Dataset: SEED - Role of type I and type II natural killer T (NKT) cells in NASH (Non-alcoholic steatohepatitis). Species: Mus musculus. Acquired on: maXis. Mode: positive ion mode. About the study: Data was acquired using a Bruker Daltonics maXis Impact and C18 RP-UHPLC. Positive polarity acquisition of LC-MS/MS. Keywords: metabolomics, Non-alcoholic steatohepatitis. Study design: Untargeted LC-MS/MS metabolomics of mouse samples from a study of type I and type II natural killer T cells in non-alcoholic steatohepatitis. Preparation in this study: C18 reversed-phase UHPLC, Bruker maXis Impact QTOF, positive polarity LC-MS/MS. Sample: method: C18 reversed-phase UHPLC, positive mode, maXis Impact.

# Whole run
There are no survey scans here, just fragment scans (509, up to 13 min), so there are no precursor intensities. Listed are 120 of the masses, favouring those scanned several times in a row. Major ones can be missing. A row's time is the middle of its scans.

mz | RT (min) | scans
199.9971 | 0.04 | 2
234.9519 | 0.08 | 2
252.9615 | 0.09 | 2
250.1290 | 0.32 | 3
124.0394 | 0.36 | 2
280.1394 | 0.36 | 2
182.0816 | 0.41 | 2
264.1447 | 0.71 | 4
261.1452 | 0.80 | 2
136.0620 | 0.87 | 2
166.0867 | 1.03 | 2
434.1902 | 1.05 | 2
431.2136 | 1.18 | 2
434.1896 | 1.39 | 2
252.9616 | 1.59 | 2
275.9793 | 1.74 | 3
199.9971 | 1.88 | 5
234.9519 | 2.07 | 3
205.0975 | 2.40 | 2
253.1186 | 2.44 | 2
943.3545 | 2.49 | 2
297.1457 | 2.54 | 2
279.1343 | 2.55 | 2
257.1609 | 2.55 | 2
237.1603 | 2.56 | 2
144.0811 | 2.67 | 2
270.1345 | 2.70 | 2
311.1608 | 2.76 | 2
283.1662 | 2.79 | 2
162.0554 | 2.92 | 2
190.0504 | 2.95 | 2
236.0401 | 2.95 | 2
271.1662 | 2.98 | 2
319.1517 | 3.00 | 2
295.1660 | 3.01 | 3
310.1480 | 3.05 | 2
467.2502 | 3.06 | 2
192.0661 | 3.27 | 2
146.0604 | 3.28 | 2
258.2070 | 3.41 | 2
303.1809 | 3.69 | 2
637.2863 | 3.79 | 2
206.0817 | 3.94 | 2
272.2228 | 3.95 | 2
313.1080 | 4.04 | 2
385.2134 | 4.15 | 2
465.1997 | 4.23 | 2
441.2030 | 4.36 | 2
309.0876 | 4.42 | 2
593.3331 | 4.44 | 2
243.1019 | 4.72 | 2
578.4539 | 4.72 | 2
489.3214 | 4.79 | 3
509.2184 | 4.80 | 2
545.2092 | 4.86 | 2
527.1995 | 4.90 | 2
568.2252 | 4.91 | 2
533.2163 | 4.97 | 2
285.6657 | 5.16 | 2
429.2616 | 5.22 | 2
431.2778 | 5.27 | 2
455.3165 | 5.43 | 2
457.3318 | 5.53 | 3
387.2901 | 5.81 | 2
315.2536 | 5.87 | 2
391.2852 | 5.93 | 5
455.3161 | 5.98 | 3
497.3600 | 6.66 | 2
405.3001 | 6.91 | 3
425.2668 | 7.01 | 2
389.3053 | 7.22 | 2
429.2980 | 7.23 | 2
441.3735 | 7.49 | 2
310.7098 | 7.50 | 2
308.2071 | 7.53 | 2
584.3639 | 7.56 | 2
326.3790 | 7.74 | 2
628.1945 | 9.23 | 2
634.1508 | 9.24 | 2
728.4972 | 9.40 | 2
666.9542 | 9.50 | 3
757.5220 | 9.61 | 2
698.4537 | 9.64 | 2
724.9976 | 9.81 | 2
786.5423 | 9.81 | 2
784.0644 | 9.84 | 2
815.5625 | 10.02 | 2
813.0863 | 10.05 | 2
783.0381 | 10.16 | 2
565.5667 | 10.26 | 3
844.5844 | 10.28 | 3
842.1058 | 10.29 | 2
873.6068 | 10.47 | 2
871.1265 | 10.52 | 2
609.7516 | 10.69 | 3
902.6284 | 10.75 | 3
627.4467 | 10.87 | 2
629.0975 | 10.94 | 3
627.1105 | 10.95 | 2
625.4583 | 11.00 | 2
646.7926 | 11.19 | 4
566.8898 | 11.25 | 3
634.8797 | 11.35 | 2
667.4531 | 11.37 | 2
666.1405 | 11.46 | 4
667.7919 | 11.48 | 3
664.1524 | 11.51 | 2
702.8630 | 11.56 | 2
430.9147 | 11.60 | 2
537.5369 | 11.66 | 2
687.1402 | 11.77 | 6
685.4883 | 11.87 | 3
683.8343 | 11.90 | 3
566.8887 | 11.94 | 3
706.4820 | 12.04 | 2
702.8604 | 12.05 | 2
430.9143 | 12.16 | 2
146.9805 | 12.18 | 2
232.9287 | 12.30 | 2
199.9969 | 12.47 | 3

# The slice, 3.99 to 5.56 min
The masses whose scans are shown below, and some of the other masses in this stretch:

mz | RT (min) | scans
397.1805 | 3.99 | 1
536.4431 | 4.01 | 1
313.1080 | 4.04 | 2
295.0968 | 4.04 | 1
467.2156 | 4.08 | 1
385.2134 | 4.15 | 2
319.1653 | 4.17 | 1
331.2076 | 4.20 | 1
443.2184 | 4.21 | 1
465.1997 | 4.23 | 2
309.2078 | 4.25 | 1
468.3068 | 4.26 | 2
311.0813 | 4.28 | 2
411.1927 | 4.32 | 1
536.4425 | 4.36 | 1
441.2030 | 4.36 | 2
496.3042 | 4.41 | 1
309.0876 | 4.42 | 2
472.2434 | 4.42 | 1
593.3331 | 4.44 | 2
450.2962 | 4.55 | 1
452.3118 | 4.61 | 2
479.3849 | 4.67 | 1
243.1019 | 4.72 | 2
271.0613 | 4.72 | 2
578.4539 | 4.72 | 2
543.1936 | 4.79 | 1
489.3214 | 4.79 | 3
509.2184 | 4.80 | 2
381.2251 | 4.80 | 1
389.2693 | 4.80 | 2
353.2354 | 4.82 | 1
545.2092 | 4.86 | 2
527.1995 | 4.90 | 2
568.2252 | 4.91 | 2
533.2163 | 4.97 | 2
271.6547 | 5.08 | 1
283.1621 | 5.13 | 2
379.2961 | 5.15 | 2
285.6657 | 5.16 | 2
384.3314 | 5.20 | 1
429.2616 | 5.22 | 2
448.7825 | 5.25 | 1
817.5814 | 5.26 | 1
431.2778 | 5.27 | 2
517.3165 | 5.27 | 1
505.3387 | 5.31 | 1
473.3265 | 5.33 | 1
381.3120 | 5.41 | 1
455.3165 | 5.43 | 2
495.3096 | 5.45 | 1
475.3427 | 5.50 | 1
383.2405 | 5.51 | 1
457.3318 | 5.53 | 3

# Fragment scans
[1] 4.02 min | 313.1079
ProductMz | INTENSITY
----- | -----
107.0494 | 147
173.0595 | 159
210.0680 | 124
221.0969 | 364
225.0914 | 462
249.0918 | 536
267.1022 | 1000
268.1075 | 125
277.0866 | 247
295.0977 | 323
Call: The ion is C18H17O5+.
Peaks:
- 295.0977 C18H15O4+ loss of H2O
- 277.0866 C18H13O3+ loss of 2 H2O
- 267.1022 C17H15O3+ loss of CH2O2
- 249.0918 C17H13O2+ loss of CH2O2 + H2O
- 225.0914 C15H13O2+ loss of C3H4O3
- 221.0969 C16H13O+ loss of C2H4O4
- 210.0680 C14H10O2+•
- 173.0595 C11H9O2+
- 107.0494 C7H7O+

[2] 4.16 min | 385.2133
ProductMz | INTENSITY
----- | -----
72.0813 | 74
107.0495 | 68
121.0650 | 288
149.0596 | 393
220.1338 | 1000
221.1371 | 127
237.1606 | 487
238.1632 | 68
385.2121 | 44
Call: The ion is C22H29N2O4+.
Peaks:
- 385.2121 C22H29N2O4+ (precursor)
- 237.1606 C13H21N2O2+
- 220.1338 C13H18NO2+
- 149.0596 C9H9O2+
- 121.0650 C8H9O+
- 107.0495 C7H7O+
- 72.0813 C4H10N+

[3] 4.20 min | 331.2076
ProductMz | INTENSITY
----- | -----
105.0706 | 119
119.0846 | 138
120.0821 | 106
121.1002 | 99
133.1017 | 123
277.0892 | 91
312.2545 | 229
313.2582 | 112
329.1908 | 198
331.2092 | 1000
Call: Fragments with one fitting formula: 133.1017 C10H13+, 105.0706 C8H9+.

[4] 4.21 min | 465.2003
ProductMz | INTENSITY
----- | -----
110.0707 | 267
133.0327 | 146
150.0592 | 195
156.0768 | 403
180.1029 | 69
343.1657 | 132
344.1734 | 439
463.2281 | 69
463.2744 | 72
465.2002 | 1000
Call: C24H30N2NaO6+; most likely C24H30N2O6 as [M+Na]+. No structure assigned. Likely class: Cinnamic acids and derivatives. This ion alone may not settle the call.
Peaks:
- 465.2002 C24H30N2NaO6+ (precursor)
- 344.1734 C19H24N2O4+•
- 180.1029 C10H14NO2+

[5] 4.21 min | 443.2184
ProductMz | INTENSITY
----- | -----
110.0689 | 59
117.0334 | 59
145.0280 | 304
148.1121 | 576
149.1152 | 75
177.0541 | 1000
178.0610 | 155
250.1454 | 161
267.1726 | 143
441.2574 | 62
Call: Comes out with scan 4, and together they fit one molecule, C24H30N2O6, as [M+Na]+ there and [M+H]+ here. So this ion is probably C24H31N2O6+.
Peaks:
- 177.0541 C10H9O3+
- 148.1121 C10H14N+
- 145.0280 C9H5O2+
- 117.0334 C8H5O+

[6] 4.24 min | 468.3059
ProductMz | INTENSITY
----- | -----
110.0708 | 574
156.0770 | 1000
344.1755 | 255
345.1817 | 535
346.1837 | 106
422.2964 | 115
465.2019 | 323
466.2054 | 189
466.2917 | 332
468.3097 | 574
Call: Best ion formula, uncertain: C24H42N3O6+. A better scan would help confirm this.

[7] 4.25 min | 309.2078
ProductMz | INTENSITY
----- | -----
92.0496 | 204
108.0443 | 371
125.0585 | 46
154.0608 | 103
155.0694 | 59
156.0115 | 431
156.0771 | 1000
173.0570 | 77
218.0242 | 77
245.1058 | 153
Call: Fragments with one fitting formula: 92.0496 C6H6N+.

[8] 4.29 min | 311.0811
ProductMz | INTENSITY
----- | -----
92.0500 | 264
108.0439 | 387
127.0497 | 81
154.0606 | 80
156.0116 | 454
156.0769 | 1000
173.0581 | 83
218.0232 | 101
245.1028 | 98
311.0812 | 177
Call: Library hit: Sulfadimethoxine; C12H14N4O4S; [M+H]+; COc1cc(NS(=O)(=O)c2ccc(N)cc2)nc(OC)n1. Alternative with the same formula: Sulfadoxine (COc1ncnc(NS(=O)(=O)c2ccc(N)cc2)c1OC). Compound class: Benzene and substituted derivatives.
Peaks:
- 311.0812 C12H15N4O4S+ (precursor)
- 245.1028 C12H13N4O2+ loss of H2O2S
- 218.0232 C6H8N3O4S+ loss of C6H7N
- 156.0769 C6H10N3O2+
- 156.0116 C6H6NO2S+
- 154.0606 C6H8N3O2+
- 127.0497 C5H7N2O2+
- 108.0439 C6H6NO+
- 92.0500 C6H6N+

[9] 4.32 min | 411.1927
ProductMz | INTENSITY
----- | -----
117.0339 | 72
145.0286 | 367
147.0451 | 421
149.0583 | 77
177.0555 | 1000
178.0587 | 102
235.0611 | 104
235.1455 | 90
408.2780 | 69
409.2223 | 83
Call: Likely COc1cc(C=CC(=O)NCCCCNC(=O)C=Cc2ccc(O)cc2)ccc1O (C23H26N2O5, [M+H]+). Likely class: Cinnamic acids and derivatives.
Ranked candidates for C23H26N2O5 [M+H]+:
- COc1cc(C=CC(=O)NCCCCNC(=O)C=Cc2ccc(O)cc2)ccc1O 0.77
- something else 0.23
Peaks:
- 235.0611 C12H11O5+
- 177.0555 C10H9O3+ feruloyl acylium
- 147.0451 C9H7O2+ coumaroyl acylium
- 145.0286 C9H5O2+
- 117.0339 C8H5O+

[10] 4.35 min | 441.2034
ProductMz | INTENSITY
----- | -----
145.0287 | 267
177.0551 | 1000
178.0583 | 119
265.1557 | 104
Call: Level 2: Diferuloyl putrescine | C24H28N2O6 | [M+H]+ | COc1cc(C=CC(=O)NCCCCNC(=O)C=Cc2ccc(O)c(OC)c2)ccc1O.
Peaks:
- 265.1557 C14H21N2O3+ (piece *NCCCCNC(=O)C=Cc1ccc(O)c(OC)c1)
- 177.0551 C10H9O3+ feruloyl acylium
- 145.0287 C9H5O2+

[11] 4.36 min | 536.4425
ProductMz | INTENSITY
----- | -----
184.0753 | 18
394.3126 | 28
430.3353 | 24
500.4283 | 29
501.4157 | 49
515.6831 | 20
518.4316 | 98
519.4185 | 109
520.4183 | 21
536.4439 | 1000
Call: The ion is C31H58N3O4+. Likely class: Steroids and steroid derivatives.
Peaks:
- 536.4439 C31H58N3O4+ (precursor)
- 519.4185 C31H55N2O4+ loss of NH3
- 518.4316 C31H56N3O3+ loss of H2O
- 184.0753 C12H10NO+

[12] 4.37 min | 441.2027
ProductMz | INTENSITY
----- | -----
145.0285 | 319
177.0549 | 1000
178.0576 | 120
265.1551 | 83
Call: [M+H]+ of C24H28N2O6. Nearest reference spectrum Diferuloyl putrescine, COc1cc(C=CC(=O)NCCCCNC(=O)C=Cc2ccc(O)c(OC)c2)ccc1O; the fit is partial, so an isomer is as likely. Belongs to Phenols.
Peaks:
- 265.1551 C14H21N2O3+
- 177.0549 C10H9O3+
- 145.0285 C9H5O2+

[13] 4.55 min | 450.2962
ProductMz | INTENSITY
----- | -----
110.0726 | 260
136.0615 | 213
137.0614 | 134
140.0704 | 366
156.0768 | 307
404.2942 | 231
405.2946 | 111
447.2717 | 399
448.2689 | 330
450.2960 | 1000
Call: C24H40N3O5+; most likely C24H39N3O5 as [M+H]+. No structure assigned. Likely class: Carboxylic acids and derivatives. A better scan would help confirm this.
Peaks:
- 450.2960 C24H40N3O5+ (precursor)
- 156.0768 C6H10N3O2+
- 140.0704 C7H10NO2+
- 136.0615 C4H10NO4+

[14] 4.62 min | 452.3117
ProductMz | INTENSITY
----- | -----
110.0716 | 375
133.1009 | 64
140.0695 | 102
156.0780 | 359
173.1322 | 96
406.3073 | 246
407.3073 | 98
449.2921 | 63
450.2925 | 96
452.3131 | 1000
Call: Best ion formula, uncertain: C24H42N3O5+.
Ranked candidates for C24H41N3O5 [M+H]+:
- O=C(O)CCCCCCCCCCCCCCCCC(=O)NC(Cc1cnc[nH]1)C(=O)O (in silico) 0.11
- something else 0.89
Peaks:
- 452.3131 C24H42N3O5+ (precursor)
- 406.3073 C23H40N3O3+ loss of CH2O2
- 173.1322 C13H17+
- 133.1009 C10H13+
- 110.0716 C5H8N3+

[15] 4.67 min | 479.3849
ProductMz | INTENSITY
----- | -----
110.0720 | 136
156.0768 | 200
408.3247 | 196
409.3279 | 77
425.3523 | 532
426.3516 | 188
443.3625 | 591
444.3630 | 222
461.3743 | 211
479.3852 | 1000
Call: [M+H]+ of C28H50N2O4; probably Putrescine-CA, CC(CCC(=O)NCCCCN)C1CCC2C3C(O)CC4CC(O)CCC4(C)C3CC(O)C12C or a near isomer. Likely class: Steroids and steroid derivatives. A better scan would help confirm this.
Ranked candidates for C28H50N2O4 [M+H]+:
- Putrescine-CA, CC(CCC(=O)NCCCCN)C1CCC2C3C(O)CC4CC(O)CCC4(C)C3CC(O)C12C 0.40
- something else 0.60
Peaks:
- 479.3852 C28H51N2O4+ (precursor)
- 461.3743 C28H49N2O3+ loss of H2O
- 443.3625 C28H47N2O2+ loss of 2 H2O
- 425.3523 C28H45N2O+ loss of 3 H2O

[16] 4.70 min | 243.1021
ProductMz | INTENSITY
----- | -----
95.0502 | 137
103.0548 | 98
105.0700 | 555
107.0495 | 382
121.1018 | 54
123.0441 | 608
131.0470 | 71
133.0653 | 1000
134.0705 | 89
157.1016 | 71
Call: Putatively Equol (C15H14O3, [M+H]+): Oc1ccc(C2COc3cc(O)ccc3C2)cc1. Compound class: Phenylpropanoids and polyketides > Isoflavonoids.
Peaks:
- 133.0653 C9H9O+
- 123.0441 C7H7O2+
- 107.0495 C7H7O+ hydroxybenzyl
- 105.0700 C8H9+
- 103.0548 C8H7+
- 95.0502 C6H7O+ (piece *c1ccc(O)cc1)

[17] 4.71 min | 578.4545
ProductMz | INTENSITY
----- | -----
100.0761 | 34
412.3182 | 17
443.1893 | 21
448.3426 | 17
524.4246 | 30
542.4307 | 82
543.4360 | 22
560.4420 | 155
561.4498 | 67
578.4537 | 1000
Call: C33H60N3O5+; most likely C33H59N3O5 as [M+H]+. No structure assigned. Likely class: Steroids and steroid derivatives.
Ranked candidates for C33H59N3O5 [M+H]+:
- CC(=O)NCCCCNCCCNC(=O)CCC(C)C1CCC2C3C(O)C(O)C4CC(O)CCC4(C)C3CCC12C 0.25
- N-acetyl-spermidine-CA, CC(=O)NCCCCNCCCNC(=O)CCC(C)C1CCC2C3C(O)CC4CC(O)CCC4(C)C3CC(O)C12C 0.17
- CC(=O)NCCCNCCCCNC(=O)CCC(C)C1CCC2C3C(O)CC4CC(O)CCC4(C)C3CC(O)C12C (in silico) 0.11
- something else 0.47
Peaks:
- 578.4537 C33H60N3O5+ (precursor)
- 561.4498 C33H59N3O4+•
- 560.4420 C33H58N3O4+ loss of H2O
- 542.4307 C33H56N3O3+ loss of 2 H2O
- 448.3426 C27H46NO4+
- 412.3182 C22H42N3O4+
- 100.0761 C5H10NO+

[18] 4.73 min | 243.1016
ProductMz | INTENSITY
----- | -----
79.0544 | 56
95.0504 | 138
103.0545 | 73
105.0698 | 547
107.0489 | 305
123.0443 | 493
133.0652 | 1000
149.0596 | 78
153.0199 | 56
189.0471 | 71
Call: [M+H]+ of Equol (C15H14O3); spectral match. Oc1ccc(C2COc3cc(O)ccc3C2)cc1.
Peaks:
- 149.0596 C9H9O2+ (piece *C1COc2cc(O)ccc2C1)
- 133.0652 C9H9O+
- 123.0443 C7H7O2+
- 107.0489 C7H7O+ hydroxybenzyl
- 105.0698 C8H9+
- 103.0545 C8H7+
- 79.0544 C6H7+

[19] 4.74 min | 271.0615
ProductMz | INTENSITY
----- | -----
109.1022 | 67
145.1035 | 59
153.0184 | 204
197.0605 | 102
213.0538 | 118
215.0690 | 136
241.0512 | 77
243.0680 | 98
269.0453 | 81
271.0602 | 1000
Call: The ion is C15H11O5+. A better scan would help confirm this.

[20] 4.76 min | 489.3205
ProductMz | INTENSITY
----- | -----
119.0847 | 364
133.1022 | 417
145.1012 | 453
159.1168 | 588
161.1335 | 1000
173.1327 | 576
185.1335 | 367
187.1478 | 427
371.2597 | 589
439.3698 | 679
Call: C29H45O6+; most likely C29H44O6 as [M+H]+. No structure assigned.
Ranked candidates for C29H44O6 [M+H]+:
- CC1(C)CCC2(C(=O)O)CCC3=C(CCC4C3(C)CCC3C4(C)CC(O)C(O)C3(C)C(=O)O)C2C1 0.28
- something else 0.72
Peaks:
- 371.2597 C24H35O3+
- 187.1478 C14H19+
- 185.1335 C14H17+
- 173.1327 C13H17+
- 161.1335 C12H17+
- 159.1168 C12H15+
- 145.1012 C11H13+
- 133.1022 C10H13+
- 119.0847 C9H11+

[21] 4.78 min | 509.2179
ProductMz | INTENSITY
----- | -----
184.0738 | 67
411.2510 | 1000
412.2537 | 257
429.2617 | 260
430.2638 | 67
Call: C24H38NaO8S+; most likely C24H38O8S as [M+Na]+. No structure assigned. Likely class: Steroids and steroid derivatives.
Ranked candidates for C24H38O8S [M+Na]+:
- CC(CCC(=O)O)C1CCC2C3C(O)CC4CC(OS(=O)(=O)O)CCC4(C)C3CC(=O)C12C (in silico) 0.13
- CC(CCC(=O)O)C1CCC2C3C(OS(=O)(=O)O)CC4CC(=O)CCC4(C)C3CC(O)C12C 0.13
- CC(CCC(=O)O)C1CCC2C3C(=O)CC4CC(O)CCC4(C)C3CC(OS(=O)(=O)O)C12C (in silico) 0.03
- something else 0.71
Peaks:
- 429.2617 C24H38NaO5+ loss of SO3
- 411.2510 C24H36NaO4+ loss of H2O4S

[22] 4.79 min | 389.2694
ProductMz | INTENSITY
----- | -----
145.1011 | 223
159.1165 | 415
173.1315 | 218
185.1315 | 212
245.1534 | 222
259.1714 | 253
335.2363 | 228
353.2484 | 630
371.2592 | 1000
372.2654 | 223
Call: The ion is C24H37O4+. Likely class: Steroids and steroid derivatives.
Peaks:
- 371.2592 C24H35O3+ loss of H2O
- 353.2484 C24H33O2+ loss of 2 H2O
- 335.2363 C24H31O+ loss of 3 H2O
- 245.1534 C16H21O2+
- 159.1165 C12H15+
- 145.1011 C11H13+

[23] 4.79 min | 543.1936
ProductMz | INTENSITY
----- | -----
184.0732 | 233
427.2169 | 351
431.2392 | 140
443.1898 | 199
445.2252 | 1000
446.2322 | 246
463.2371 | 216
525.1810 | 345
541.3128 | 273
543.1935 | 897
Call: Precursor loses H2O to 525.1810, SO3 to 463.2371.

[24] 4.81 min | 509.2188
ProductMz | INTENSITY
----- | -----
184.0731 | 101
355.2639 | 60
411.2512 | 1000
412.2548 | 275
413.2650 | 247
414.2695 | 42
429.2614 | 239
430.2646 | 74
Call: C24H38NaO8S+; most likely C24H38O8S as [M+Na]+. No structure assigned. Likely class: Steroids and steroid derivatives.
Ranked candidates for C24H38O8S [M+Na]+:
- CC(CCC(=O)O)C1CCC2C3C(O)CC4CC(OS(=O)(=O)O)CCC4(C)C3CC(=O)C12C (in silico) 0.13
- CC(CCC(=O)O)C1CCC2C3C(OS(=O)(=O)O)CC4CC(=O)CCC4(C)C3CC(O)C12C 0.13
- CC(CCC(=O)O)C1CCC2C3C(=O)CC4CC(O)CCC4(C)C3CC(OS(=O)(=O)O)C12C (in silico) 0.03
- something else 0.71
Peaks:
- 429.2614 C24H38NaO5+ loss of SO3
- 413.2650 C24H38NaO4+ loss of O4S
- 411.2512 C24H36NaO4+ loss of H2O4S

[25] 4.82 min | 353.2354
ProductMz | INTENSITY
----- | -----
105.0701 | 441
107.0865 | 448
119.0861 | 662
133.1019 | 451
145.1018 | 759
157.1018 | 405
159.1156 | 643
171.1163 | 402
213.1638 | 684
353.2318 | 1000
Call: Fragments with one fitting formula: 145.1018 C11H13+, 133.1019 C10H13+, 119.0861 C9H11+, 105.0701 C8H9+.

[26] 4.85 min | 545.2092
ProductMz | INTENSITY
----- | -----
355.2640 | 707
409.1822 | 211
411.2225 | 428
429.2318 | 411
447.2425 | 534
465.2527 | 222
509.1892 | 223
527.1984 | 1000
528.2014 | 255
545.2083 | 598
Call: Precursor loses H2O to 527.1984, 2 H2O to 509.1892, SO3 to 465.2527.

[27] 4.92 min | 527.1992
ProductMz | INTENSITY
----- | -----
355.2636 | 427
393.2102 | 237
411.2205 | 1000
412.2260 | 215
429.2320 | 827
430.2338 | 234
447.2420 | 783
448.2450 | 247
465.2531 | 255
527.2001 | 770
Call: Precursor loses SO3 to 447.2420.

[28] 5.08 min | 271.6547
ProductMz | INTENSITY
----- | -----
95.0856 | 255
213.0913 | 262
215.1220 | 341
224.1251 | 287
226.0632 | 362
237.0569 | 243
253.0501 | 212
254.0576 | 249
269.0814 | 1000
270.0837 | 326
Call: No annotation.

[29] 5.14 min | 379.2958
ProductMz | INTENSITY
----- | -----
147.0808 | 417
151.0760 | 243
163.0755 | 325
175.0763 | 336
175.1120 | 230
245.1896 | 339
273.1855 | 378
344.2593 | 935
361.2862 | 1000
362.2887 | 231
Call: C22H39N2O3+; most likely C22H38N2O3 as [M+H]+. No structure assigned.
Peaks:
- 361.2862 C22H37N2O2+ loss of H2O
- 344.2593 C22H34NO2+ loss of H2O + NH3
- 245.1896 C17H25O+
- 175.1120 C12H15O+
- 175.0763 C11H11O2+
- 163.0755 C10H11O2+
- 151.0760 C9H11O2+
- 147.0808 C10H11O+

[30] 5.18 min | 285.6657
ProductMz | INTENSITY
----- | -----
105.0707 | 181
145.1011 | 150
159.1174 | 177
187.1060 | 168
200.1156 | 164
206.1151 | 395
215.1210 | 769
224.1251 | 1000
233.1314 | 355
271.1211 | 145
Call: No annotation.

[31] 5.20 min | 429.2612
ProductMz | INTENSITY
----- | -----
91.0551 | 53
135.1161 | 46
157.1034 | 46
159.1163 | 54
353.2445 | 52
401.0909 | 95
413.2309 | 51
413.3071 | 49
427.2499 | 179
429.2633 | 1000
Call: The ion is C24H38NaO5+. A better scan would help confirm this.

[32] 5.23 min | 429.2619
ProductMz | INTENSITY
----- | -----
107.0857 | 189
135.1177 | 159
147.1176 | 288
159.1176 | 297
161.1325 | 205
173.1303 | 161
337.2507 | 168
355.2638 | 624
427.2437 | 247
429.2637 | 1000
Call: C24H38NaO5+; most likely C24H38O5 as [M+Na]+. No structure assigned.
Peaks:
- 429.2637 C24H38NaO5+ (precursor)
- 355.2638 C24H35O2+
- 337.2507 C22H34NaO+ loss of C2H4O4
- 161.1325 C12H17+
- 159.1176 C12H15+
- 147.1176 C11H15+
- 135.1177 C10H15+
- 107.0857 C8H11+

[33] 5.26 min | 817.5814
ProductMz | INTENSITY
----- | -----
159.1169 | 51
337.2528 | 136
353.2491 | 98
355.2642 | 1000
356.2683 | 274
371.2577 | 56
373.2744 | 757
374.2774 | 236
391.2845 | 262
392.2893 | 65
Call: Best ion formula, uncertain: C48H81O10+.
Peaks:
- 391.2845 C24H39O4+
- 373.2744 C24H37O3+
- 371.2577 C24H35O3+
- 355.2642 C24H35O2+
- 353.2491 C24H33O2+
- 337.2528 C24H33O+
- 159.1169 C12H15+

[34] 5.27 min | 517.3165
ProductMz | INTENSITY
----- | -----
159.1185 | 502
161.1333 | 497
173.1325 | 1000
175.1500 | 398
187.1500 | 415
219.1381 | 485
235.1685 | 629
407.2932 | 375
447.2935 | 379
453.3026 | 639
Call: C30H45O7+; most likely C30H44O7 as [M+H]+. No structure assigned.
Peaks:
- 453.3026 C29H41O4+ loss of CH2O2 + H2O
- 407.2932 C28H39O2+
- 235.1685 C15H23O2+
- 219.1381 C14H19O2+
- 173.1325 C13H17+
- 161.1333 C12H17+

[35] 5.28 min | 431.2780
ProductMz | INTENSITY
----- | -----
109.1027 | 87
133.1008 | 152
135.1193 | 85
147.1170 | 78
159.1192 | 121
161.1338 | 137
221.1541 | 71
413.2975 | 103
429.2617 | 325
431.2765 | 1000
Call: The ion is C24H40NaO5+. A better scan would help confirm this.

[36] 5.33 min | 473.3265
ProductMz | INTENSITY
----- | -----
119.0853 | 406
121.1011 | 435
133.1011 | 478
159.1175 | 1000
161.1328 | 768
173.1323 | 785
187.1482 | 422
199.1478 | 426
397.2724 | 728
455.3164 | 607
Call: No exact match. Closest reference: a known compound, C=C(C)C1CCC2(C(=O)O)CCC3(C)C(CCC4C5(C)CCC(=O)C(C)(C)C5C(O)CC43C)C12 ([M+H]+ 471.3469), shifted by +1.9793 (+O -CH2). Ion C29H45O5+, neutral C29H44O5. The scaffold is a hypothesis.
Peaks:
- 455.3164 C29H43O4+ loss of H2O
- 199.1478 C15H19+
- 187.1482 C14H19+
- 173.1323 C13H17+
- 161.1328 C12H17+
- 159.1175 C12H15+
- 133.1011 C10H13+
- 121.1011 C9H13+
- 119.0853 C9H11+

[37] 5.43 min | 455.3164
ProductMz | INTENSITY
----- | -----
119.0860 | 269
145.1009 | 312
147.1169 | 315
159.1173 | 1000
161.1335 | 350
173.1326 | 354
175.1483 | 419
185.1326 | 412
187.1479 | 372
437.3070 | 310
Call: The ion is C29H43O4+.
Peaks:
- 437.3070 C29H41O3+ loss of H2O
- 187.1479 C14H19+
- 185.1326 C14H17+
- 175.1483 C13H19+
- 173.1326 C13H17+
- 161.1335 C12H17+
- 159.1173 C12H15+
- 147.1169 C11H15+
- 145.1009 C11H13+
- 119.0860 C9H11+

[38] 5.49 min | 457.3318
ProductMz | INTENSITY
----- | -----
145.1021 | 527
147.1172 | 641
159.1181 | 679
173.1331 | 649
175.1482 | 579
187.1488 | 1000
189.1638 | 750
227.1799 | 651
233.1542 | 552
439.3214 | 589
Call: C29H45O4+; most likely C29H44O4 as [M+H]+. No structure assigned.
Ranked candidates for C29H44O4 [M+H]+:
- 30-Norhederagenin, C=C1CCC2(C(=O)O)CCC3(C)C(=CCC4C5(C)CCC(O)C(C)(CO)C5CCC43C)C2C1 0.16
- CC1CCCC2(C(=O)O)CCC3(C)C(=CCC4C5(C)CC(O)C(=O)C(C)(C)C5CCC43C)C12 0.04
- something else 0.80
Peaks:
- 439.3214 C29H43O3+ loss of H2O
- 233.1542 C15H21O2+
- 227.1799 C17H23+
- 189.1638 C14H21+
- 187.1488 C14H19+
- 175.1482 C13H19+
- 173.1331 C13H17+
- 147.1172 C11H15+
- 145.1021 C11H13+

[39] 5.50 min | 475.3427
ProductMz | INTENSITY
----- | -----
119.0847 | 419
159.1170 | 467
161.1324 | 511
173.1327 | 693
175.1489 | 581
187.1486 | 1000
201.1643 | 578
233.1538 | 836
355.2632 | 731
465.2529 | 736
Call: C29H47O5+; most likely C29H46O5 as [M+H]+. No structure assigned. Likely class: Prenol lipids.
Peaks:
- 355.2632 C24H35O2+
- 233.1538 C15H21O2+
- 201.1643 C15H21+
- 187.1486 C14H19+
- 175.1489 C13H19+
- 173.1327 C13H17+
- 161.1324 C12H17+
- 159.1170 C12H15+
- 119.0847 C9H11+

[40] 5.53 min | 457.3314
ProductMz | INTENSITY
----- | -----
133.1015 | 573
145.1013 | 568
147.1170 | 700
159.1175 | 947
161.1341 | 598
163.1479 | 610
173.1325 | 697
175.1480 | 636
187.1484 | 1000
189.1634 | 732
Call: C29H45O4+; most likely C29H44O4 as [M+H]+. No structure assigned.
Ranked candidates for C29H44O4 [M+H]+:
- 30-Norhederagenin, C=C1CCC2(C(=O)O)CCC3(C)C(=CCC4C5(C)CCC(O)C(C)(CO)C5CCC43C)C2C1 0.17
- something else 0.83
Peaks:
- 189.1634 C14H21+
- 187.1484 C14H19+
- 175.1480 C13H19+
- 173.1325 C13H17+
- 163.1479 C12H19+
- 159.1175 C12H15+
- 147.1170 C11H15+
- 145.1013 C11H13+
- 133.1015 C10H13+

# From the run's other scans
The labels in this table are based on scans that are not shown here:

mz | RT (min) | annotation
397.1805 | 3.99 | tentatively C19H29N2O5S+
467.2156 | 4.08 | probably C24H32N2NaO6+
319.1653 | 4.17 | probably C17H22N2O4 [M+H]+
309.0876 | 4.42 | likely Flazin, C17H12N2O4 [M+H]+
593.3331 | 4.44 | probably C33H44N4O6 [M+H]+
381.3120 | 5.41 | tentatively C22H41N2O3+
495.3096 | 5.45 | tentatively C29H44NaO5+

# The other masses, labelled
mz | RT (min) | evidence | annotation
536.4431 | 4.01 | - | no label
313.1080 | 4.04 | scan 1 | C18H17O5+
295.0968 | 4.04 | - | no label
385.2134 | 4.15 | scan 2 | C22H29N2O4+
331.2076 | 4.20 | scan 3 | no label
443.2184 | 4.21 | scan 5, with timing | probably [M+H]+ of the molecule that gives 465.1997 (C24H30N2O6)
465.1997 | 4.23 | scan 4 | probably C24H30N2O6 [M+Na]+
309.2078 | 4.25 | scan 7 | no label
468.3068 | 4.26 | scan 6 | tentatively C24H42N3O6+
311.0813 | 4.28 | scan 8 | putatively Sulfadimethoxine or an isomer, C12H14N4O4S [M+H]+, often an added standard
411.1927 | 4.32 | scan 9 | likely COc1cc(C=CC(=O)NCCCCNC(=O)C=Cc2ccc(O)cc2)ccc1O, C23H26N2O5 [M+H]+
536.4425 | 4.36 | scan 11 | C31H58N3O4+
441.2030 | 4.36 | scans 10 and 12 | putatively Diferuloyl putrescine, C24H28N2O6 [M+H]+
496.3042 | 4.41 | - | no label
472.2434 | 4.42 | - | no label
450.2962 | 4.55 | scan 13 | probably C24H39N3O5 [M+H]+
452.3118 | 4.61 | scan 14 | tentatively C24H42N3O5+
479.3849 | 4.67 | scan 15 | likely Putrescine-CA or an isomer, C28H50N2O4 [M+H]+
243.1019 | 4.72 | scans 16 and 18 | putatively Equol, C15H14O3 [M+H]+
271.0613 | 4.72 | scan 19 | probably C15H11O5+
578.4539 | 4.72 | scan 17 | probably C33H59N3O5 [M+H]+
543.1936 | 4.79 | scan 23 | no label
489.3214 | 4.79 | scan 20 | probably C29H44O6 [M+H]+
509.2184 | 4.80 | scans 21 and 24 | probably C24H38O8S [M+Na]+
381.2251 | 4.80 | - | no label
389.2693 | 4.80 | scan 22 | C24H37O4+
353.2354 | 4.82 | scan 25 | no label
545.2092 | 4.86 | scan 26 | no label
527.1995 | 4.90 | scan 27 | no label
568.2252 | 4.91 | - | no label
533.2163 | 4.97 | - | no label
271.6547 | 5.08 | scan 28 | no label
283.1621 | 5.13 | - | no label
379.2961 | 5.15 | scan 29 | probably C22H38N2O3 [M+H]+
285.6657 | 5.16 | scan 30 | no label
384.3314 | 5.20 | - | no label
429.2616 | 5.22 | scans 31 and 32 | probably C24H38O5 [M+Na]+
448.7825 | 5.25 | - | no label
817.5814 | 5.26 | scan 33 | tentatively C48H81O10+
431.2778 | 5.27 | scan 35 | probably C24H40NaO5+
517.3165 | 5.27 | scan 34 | probably C30H44O7 [M+H]+
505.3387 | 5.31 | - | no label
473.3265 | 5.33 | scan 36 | probably C29H44O5 [M+H]+
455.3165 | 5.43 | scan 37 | C29H43O4+
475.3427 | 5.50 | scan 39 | probably C29H46O5 [M+H]+
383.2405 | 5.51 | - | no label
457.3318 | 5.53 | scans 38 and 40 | probably C29H44O4 [M+H]+

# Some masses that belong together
- At 4.23 min, 2 masses probably come from one molecule, C24H30N2O6: 465.1997 [M+Na]+ and 443.2184 [M+H]+.